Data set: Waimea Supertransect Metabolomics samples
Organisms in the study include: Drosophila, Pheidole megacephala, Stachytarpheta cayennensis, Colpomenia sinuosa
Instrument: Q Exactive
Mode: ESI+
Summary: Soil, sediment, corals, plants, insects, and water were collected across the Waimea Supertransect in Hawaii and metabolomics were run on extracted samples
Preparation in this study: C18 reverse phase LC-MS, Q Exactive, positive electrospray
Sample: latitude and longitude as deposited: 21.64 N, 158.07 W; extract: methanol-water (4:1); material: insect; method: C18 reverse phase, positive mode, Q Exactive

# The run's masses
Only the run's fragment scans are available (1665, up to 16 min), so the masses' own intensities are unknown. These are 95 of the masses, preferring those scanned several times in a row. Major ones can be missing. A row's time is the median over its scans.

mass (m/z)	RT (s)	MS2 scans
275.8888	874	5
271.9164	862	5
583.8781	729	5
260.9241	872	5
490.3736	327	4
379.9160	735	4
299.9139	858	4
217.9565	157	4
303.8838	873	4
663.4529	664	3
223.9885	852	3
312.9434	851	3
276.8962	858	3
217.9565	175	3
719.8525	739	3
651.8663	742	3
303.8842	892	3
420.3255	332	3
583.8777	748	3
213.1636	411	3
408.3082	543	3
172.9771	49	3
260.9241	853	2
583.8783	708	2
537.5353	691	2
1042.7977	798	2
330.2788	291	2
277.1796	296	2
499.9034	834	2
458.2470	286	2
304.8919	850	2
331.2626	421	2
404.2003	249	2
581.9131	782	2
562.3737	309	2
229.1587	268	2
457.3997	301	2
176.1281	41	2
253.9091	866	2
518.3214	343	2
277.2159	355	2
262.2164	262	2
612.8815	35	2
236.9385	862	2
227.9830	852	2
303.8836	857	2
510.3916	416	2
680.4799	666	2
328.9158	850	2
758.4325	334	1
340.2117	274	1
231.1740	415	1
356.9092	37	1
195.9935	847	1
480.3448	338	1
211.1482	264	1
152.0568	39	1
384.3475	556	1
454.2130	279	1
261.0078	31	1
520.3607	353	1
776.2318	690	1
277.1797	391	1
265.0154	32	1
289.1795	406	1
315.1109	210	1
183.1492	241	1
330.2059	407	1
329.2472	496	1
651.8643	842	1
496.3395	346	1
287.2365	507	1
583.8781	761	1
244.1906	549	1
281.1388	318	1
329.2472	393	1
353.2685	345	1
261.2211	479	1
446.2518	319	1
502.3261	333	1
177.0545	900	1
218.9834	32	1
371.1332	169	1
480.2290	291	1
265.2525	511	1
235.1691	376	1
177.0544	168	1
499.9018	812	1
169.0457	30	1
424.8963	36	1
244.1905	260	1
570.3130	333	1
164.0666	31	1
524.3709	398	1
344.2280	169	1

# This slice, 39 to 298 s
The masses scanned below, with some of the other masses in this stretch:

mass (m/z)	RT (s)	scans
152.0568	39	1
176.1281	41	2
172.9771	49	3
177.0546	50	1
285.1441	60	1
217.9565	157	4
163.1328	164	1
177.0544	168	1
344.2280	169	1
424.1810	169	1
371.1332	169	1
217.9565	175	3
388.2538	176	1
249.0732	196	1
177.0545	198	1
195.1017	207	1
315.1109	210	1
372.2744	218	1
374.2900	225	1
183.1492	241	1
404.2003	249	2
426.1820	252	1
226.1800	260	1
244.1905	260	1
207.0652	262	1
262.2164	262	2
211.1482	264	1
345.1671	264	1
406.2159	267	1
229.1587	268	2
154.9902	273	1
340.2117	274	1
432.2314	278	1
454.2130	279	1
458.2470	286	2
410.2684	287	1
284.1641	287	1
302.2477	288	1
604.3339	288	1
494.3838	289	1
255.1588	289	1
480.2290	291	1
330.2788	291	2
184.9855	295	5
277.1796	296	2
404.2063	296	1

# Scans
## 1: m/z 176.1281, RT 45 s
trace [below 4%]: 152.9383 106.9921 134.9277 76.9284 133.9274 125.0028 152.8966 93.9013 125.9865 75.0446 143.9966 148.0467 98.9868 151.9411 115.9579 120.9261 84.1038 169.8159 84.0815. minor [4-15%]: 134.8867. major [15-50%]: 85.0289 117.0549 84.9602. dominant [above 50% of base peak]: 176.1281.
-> Composition C8H18NO3+; not identified further. A better scan would help confirm this. (p = 0.97).
Peaks:
  85.0289 C4H5O2+
  117.0549 C5H9O3+ (C3H9N lost)
  176.1281 precursor

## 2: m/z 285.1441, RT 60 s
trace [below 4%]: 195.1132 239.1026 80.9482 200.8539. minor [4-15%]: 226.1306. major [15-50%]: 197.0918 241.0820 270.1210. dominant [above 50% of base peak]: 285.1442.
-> [M+H]+ of Palythene (C13H20N2O5); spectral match. CC=CNC1=C(OC)C(=NCC(=O)O)CC(O)(CO)C1 The isomer CCC=NC1=C(OC)C(=NCC(=O)O)CC(O)(CO)C1 fits about as well.
Peaks:
  195.1132 C10H15N2O2+ (C3H6O3 lost)
  197.0918 C9H13N2O3+ (C4H8O2 lost)
  239.1026 C11H15N2O4+ (C2H6O lost)
  241.0820 C10H13N2O5+ (C3H8 lost)
  270.1210 C12H18N2O5+•
  285.1442 precursor

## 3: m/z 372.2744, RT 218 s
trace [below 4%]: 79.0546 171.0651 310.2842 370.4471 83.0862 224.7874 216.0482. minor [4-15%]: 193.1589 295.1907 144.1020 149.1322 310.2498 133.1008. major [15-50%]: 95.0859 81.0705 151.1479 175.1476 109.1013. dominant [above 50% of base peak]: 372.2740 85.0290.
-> acylcarnitine; CAR 13:1;O; C20H37NO5; [M+H]+.
Peaks:
  79.0546 C6H7+
  81.0705 C6H9+
  85.0290 C4H5O2+
  95.0859 C7H11+
  109.1013 C8H13+
  133.1008 C10H13+
  144.1020 C7H14NO2+
  149.1322 C11H17+
  151.1479 C11H19+
  175.1476 C13H19+
  193.1589 C13H21O+
  295.1907 C17H27O4+
  372.2740 precursor

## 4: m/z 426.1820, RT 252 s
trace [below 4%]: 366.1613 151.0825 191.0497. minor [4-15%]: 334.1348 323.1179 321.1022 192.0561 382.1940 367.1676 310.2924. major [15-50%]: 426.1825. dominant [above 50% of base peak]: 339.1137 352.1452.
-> Ranked ion formulas (unconfirmed): C26H24N3O3+, score 0.08.

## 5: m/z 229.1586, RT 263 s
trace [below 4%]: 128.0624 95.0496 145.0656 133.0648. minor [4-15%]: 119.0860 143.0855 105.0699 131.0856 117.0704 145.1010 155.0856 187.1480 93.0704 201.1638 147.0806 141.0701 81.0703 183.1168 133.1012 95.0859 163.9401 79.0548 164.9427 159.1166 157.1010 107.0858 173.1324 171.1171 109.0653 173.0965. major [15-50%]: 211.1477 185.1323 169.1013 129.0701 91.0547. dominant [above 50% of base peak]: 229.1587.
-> Composition C16H21O+; not identified further. (p = 1.00).
Peaks:
  79.0548 C6H7+
  81.0703 C6H9+
  91.0547 C7H7+
  93.0704 C7H9+
  95.0496 C6H7O+
  95.0859 C7H11+
  105.0699 C8H9+
  107.0858 C8H11+
  109.0653 C7H9O+
  117.0704 C9H9+
  119.0860 C9H11+
  128.0624 C10H8+•
  129.0701 C10H9+
  131.0856 C10H11+ (C6H10O lost)
  133.0648 C9H9O+ (C7H12 lost)
  133.1012 C10H13+ (C6H8O lost)
  141.0701 C11H9+ (C5H12O lost)
  143.0855 C11H11+ (C5H10O lost)
  145.0656 C10H9O+ (C6H12 lost)
  145.1010 C11H13+ (C5H8O lost)
  147.0806 C10H11O+ (C6H10 lost)
  155.0856 C12H11+ (C4H10O lost)
  157.1010 C12H13+ (C4H8O lost)
  159.1166 C12H15+ (C4H6O lost)
  169.1013 C13H13+ (C3H8O lost)
  171.1171 C13H15+ (C3H6O lost)
  173.0965 C12H13O+ (C4H8 lost)
  173.1324 C13H17+ (C3H4O lost)
  183.1168 C14H15+ (C2H6O lost)
  185.1323 C14H17+ (C2H4O lost)
  187.1480 C14H19+ (C2H2O lost)
  201.1638 C15H21+ (CO lost)
  211.1477 C16H19+ (H2O lost)
  229.1587 precursor

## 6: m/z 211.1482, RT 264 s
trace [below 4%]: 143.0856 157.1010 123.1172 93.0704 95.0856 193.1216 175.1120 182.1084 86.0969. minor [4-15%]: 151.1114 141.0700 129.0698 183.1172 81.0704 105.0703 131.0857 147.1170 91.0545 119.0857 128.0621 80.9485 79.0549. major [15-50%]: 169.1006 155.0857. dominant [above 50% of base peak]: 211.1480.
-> Losses from the precursor: C2H4 to 183.1172, C3H6 to 169.1006, C4H8 to 155.0857, C5H8 to 143.0856.

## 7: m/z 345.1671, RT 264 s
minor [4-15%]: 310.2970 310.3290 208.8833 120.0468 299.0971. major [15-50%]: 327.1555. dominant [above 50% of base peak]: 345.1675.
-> Composition C18H26NaO5+; not identified further. A better scan would help confirm this.

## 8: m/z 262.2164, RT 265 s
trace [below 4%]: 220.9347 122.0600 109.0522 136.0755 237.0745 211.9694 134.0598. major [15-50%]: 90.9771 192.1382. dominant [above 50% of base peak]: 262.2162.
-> Ion formula probably C17H28NO+.

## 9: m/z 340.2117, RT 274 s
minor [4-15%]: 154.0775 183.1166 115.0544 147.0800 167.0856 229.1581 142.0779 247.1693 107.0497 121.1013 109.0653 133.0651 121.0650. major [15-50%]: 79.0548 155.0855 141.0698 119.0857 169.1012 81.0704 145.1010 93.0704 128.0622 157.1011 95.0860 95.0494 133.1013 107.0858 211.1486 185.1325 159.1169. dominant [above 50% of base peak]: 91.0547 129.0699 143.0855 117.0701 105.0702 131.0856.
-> Likely formula C18H26O5 ([M+NH4]+, ion C18H30NO5+). (p = 0.95).
Peaks:
  79.0548 C6H7+
  81.0704 C6H9+
  91.0547 C7H7+
  93.0704 C7H9+
  95.0494 C6H7O+
  95.0860 C7H11+
  105.0702 C8H9+
  107.0497 C7H7O+
  107.0858 C8H11+
  109.0653 C7H9O+
  115.0544 C9H7+
  117.0701 C9H9+
  119.0857 C9H11+
  121.0650 C8H9O+
  121.1013 C9H13+
  128.0622 C10H8+•
  129.0699 C10H9+
  131.0856 C10H11+
  133.0651 C9H9O+
  133.1013 C10H13+
  141.0698 C11H9+
  142.0779 C11H10+•
  143.0855 C11H11+
  145.1010 C11H13+
  147.0800 C10H11O+
  154.0775 C12H10+•
  155.0855 C12H11+
  157.1011 C12H13+
  159.1169 C12H15+
  167.0856 C13H11+
  169.1012 C13H13+
  183.1166 C14H15+
  185.1325 C14H17+
  211.1486 C16H19+
  247.1693 C16H23O2+ (C2H7NO3 lost)

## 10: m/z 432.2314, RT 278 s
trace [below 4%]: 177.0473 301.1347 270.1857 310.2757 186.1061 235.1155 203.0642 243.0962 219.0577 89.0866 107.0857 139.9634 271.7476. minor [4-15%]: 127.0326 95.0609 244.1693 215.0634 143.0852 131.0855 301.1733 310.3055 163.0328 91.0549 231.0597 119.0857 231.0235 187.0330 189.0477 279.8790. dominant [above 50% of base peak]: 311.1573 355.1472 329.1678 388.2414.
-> Ion formula probably C23H34N3O3S+. A better scan would help confirm this. (p = 0.67).
Peaks:
  91.0549 C7H7+
  95.0609 C5H7N2+
  119.0857 C9H11+
  127.0326 C5H7N2S+
  131.0855 C10H11+
  143.0852 C11H11+
  163.0328 C8H7N2S+
  187.0330 C10H7N2S+
  189.0477 C10H9N2S+
  215.0634 C12H11N2S+
  231.0597 C12H11N2OS+
  244.1693 C16H22NO+
  301.1733 C18H25N2S+
  311.1573 C19H23N2S+
  329.1678 C19H25N2OS+
  355.1472 C20H23N2O2S+
  388.2414 C22H34N3OS+ (CO2 lost)

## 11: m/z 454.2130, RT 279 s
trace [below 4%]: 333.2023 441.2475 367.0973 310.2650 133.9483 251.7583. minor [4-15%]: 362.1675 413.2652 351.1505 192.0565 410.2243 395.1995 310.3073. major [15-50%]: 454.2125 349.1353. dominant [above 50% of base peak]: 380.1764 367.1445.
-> Ion formula probably C23H33N3NaO3S+. Another ion of the same compound would help confirm this. (p = 0.52).
Peaks:
  349.1353 C19H22N2NaOS+
  351.1505 C19H24N2NaOS+
  362.1675 C20H25N3NaS+ (C3H8O3 lost)
  380.1764 C20H27N3NaOS+ (C3H6O2 lost)
  410.2243 C22H33N3NaOS+ (CO2 lost)
  454.2125 precursor

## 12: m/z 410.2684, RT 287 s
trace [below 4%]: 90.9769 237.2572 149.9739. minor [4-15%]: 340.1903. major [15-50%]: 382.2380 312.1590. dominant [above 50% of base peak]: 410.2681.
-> Ion formula probably C26H36NO3+. (p = 0.60).
Chance of each structure for C26H35NO3 [M+H]+:
  CCOC(=O)c1ccc(N(c2cc(C(C)(C)C)c3c(c2)C(C)(C)CO3)C(C)C)cc1, p=0.16
  CCOc1cncc(C2=CCC3C4CCC5COC(=O)CCC5(C)C4CCC23C)c1, p=0.04
  CCOC(=O)c1ccc(N(c2cc3c(c(C(C)(C)C(C)C)c2)OCC3)C(C)C)cc1, p=0.04
  none of these, p=0.76
Peaks:
  312.1590 C19H22NO3+ (C7H14 lost)
  340.1903 C21H26NO3+ (C5H10 lost)
  382.2380 C24H32NO3+ (C2H4 lost)
  410.2681 precursor

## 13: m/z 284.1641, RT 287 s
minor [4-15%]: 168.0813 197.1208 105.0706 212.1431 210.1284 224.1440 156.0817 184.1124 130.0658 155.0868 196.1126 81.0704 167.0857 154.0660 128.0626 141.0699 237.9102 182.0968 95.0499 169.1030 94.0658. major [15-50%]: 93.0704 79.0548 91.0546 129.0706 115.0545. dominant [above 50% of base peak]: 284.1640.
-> Composition C18H22NO2+; not identified further. (p = 0.95).
Peaks:
  79.0548 C6H7+
  81.0704 C6H9+
  91.0546 C7H7+
  93.0704 C7H9+
  94.0658 C6H8N+
  95.0499 C6H7O+
  105.0706 C8H9+
  115.0545 C9H7+
  128.0626 C10H8+•
  129.0706 C10H9+
  130.0658 C9H8N+
  141.0699 C11H9+
  154.0660 C11H8N+
  155.0868 C12H11+
  156.0817 C11H10N+
  167.0857 C13H11+
  168.0813 C12H10N+
  182.0968 C13H12N+
  184.1124 C13H14N+
  196.1126 C14H14N+ (C4H8O2 lost)
  197.1208 C14H15N+•
  210.1284 C15H16N+ (C3H6O2 lost)
  212.1431 C15H18N+ (C3H4O2 lost)
  224.1440 C16H18N+ (C2H4O2 lost)
  284.1640 precursor

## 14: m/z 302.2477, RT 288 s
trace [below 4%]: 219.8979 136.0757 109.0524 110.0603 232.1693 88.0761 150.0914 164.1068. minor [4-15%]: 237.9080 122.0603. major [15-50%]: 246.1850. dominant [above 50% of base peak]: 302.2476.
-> Ion formula probably C20H32NO+. (p = 0.86).
Peaks:
  122.0603 C7H8NO+
  136.0757 C8H10NO+
  246.1850 C16H24NO+ (C4H8 lost)
  302.2476 precursor

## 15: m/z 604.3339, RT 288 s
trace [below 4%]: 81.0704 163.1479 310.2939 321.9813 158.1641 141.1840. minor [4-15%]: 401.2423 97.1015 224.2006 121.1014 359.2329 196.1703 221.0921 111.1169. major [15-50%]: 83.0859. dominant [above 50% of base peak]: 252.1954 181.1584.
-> No annotation.

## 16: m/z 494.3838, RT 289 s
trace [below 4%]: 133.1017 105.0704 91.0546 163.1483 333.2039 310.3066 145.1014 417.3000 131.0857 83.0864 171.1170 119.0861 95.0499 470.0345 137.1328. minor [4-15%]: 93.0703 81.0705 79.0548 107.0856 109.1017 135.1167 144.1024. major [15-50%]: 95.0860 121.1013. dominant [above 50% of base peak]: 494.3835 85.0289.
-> [M+H]+ of CAR 22:3;O, C29H51NO5 (rule-based lipid annotation). The places of the oxygens and of any double bond are not determined.
Peaks:
  79.0548 C6H7+
  81.0705 C6H9+
  85.0289 C4H5O2+
  91.0546 C7H7+
  93.0703 C7H9+
  95.0860 C7H11+
  105.0704 C8H9+
  107.0856 C8H11+
  109.1017 C8H13+
  121.1013 C9H13+
  133.1017 C10H13+
  135.1167 C10H15+
  144.1024 C7H14NO2+
  494.3835 precursor

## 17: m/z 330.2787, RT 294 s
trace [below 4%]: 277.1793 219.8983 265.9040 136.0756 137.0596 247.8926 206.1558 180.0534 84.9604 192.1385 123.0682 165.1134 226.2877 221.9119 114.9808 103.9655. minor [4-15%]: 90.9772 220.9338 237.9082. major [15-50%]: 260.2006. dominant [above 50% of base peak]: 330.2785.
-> Unassigned.

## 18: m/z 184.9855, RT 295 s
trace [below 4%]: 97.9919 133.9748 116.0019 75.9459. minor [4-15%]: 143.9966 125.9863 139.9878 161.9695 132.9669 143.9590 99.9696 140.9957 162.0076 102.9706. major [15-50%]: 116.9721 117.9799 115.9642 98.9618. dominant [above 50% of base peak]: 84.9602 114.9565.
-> Reads as inorganic or metal-containing ion. (p = 0.80)

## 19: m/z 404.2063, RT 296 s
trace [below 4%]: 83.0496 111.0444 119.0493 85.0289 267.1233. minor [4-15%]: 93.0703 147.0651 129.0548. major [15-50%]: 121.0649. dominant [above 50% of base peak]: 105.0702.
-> Composition C22H30NO6+; not identified further. (p = 1.00).
Peaks:
  93.0703 C7H9+
  105.0702 C8H9+
  121.0649 C8H9O+
  129.0548 C6H9O3+
  147.0651 C6H11O4+

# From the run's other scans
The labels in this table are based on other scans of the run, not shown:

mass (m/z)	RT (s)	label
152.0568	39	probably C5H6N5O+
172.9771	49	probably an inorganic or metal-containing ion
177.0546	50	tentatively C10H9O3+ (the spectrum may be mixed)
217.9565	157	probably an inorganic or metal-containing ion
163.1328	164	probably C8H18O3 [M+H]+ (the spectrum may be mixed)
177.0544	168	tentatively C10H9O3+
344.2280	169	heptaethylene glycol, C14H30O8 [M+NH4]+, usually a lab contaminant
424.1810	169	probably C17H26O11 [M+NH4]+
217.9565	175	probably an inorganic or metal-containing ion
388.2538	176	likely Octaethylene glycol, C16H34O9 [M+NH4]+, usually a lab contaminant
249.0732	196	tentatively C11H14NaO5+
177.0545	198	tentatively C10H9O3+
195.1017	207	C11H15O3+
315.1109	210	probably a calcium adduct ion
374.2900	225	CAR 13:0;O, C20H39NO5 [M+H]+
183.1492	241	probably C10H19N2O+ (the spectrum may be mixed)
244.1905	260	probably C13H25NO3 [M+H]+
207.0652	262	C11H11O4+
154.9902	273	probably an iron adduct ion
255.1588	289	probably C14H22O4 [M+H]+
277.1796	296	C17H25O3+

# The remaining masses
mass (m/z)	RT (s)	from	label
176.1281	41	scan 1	probably C8H18NO3+
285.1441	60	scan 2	putatively Palythene or an isomer, C13H20N2O5 [M+H]+
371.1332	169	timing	probably [M+H-2H2O]+ of the molecule that gives 424.1810 (C17H26O11)
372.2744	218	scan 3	CAR 13:1;O, C20H37NO5 [M+H]+
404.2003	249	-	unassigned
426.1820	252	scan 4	unassigned
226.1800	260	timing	probably [M+H-H2O]+ of the molecule that gives 244.1905 (C13H25NO3)
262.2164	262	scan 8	tentatively C17H28NO+
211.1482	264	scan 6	unassigned
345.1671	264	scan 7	probably C18H26NaO5+
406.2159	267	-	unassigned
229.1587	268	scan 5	C16H21O+
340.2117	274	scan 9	probably C18H26O5 [M+NH4]+
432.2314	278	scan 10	tentatively C23H34N3O3S+
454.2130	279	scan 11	tentatively C23H33N3NaO3S+
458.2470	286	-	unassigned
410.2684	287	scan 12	tentatively C26H36NO3+
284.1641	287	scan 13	C18H22NO2+
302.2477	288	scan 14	tentatively C20H32NO+
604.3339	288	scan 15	unassigned
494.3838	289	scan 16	CAR 22:3;O, C29H51NO5 [M+H]+
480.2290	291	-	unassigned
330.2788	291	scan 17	unassigned
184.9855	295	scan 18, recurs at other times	probably an inorganic or metal-containing ion (perhaps background, or a peak's tail)
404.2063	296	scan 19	C22H30NO6+

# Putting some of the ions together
- At 169 s, 2 masses probably come from one molecule, C17H26O11: 424.1810 [M+NH4]+ and 371.1332 [M+H-2H2O]+.
- At 260 s, 2 masses probably come from one molecule, C13H25NO3: 244.1905 [M+H]+ and 226.1800 [M+H-H2O]+.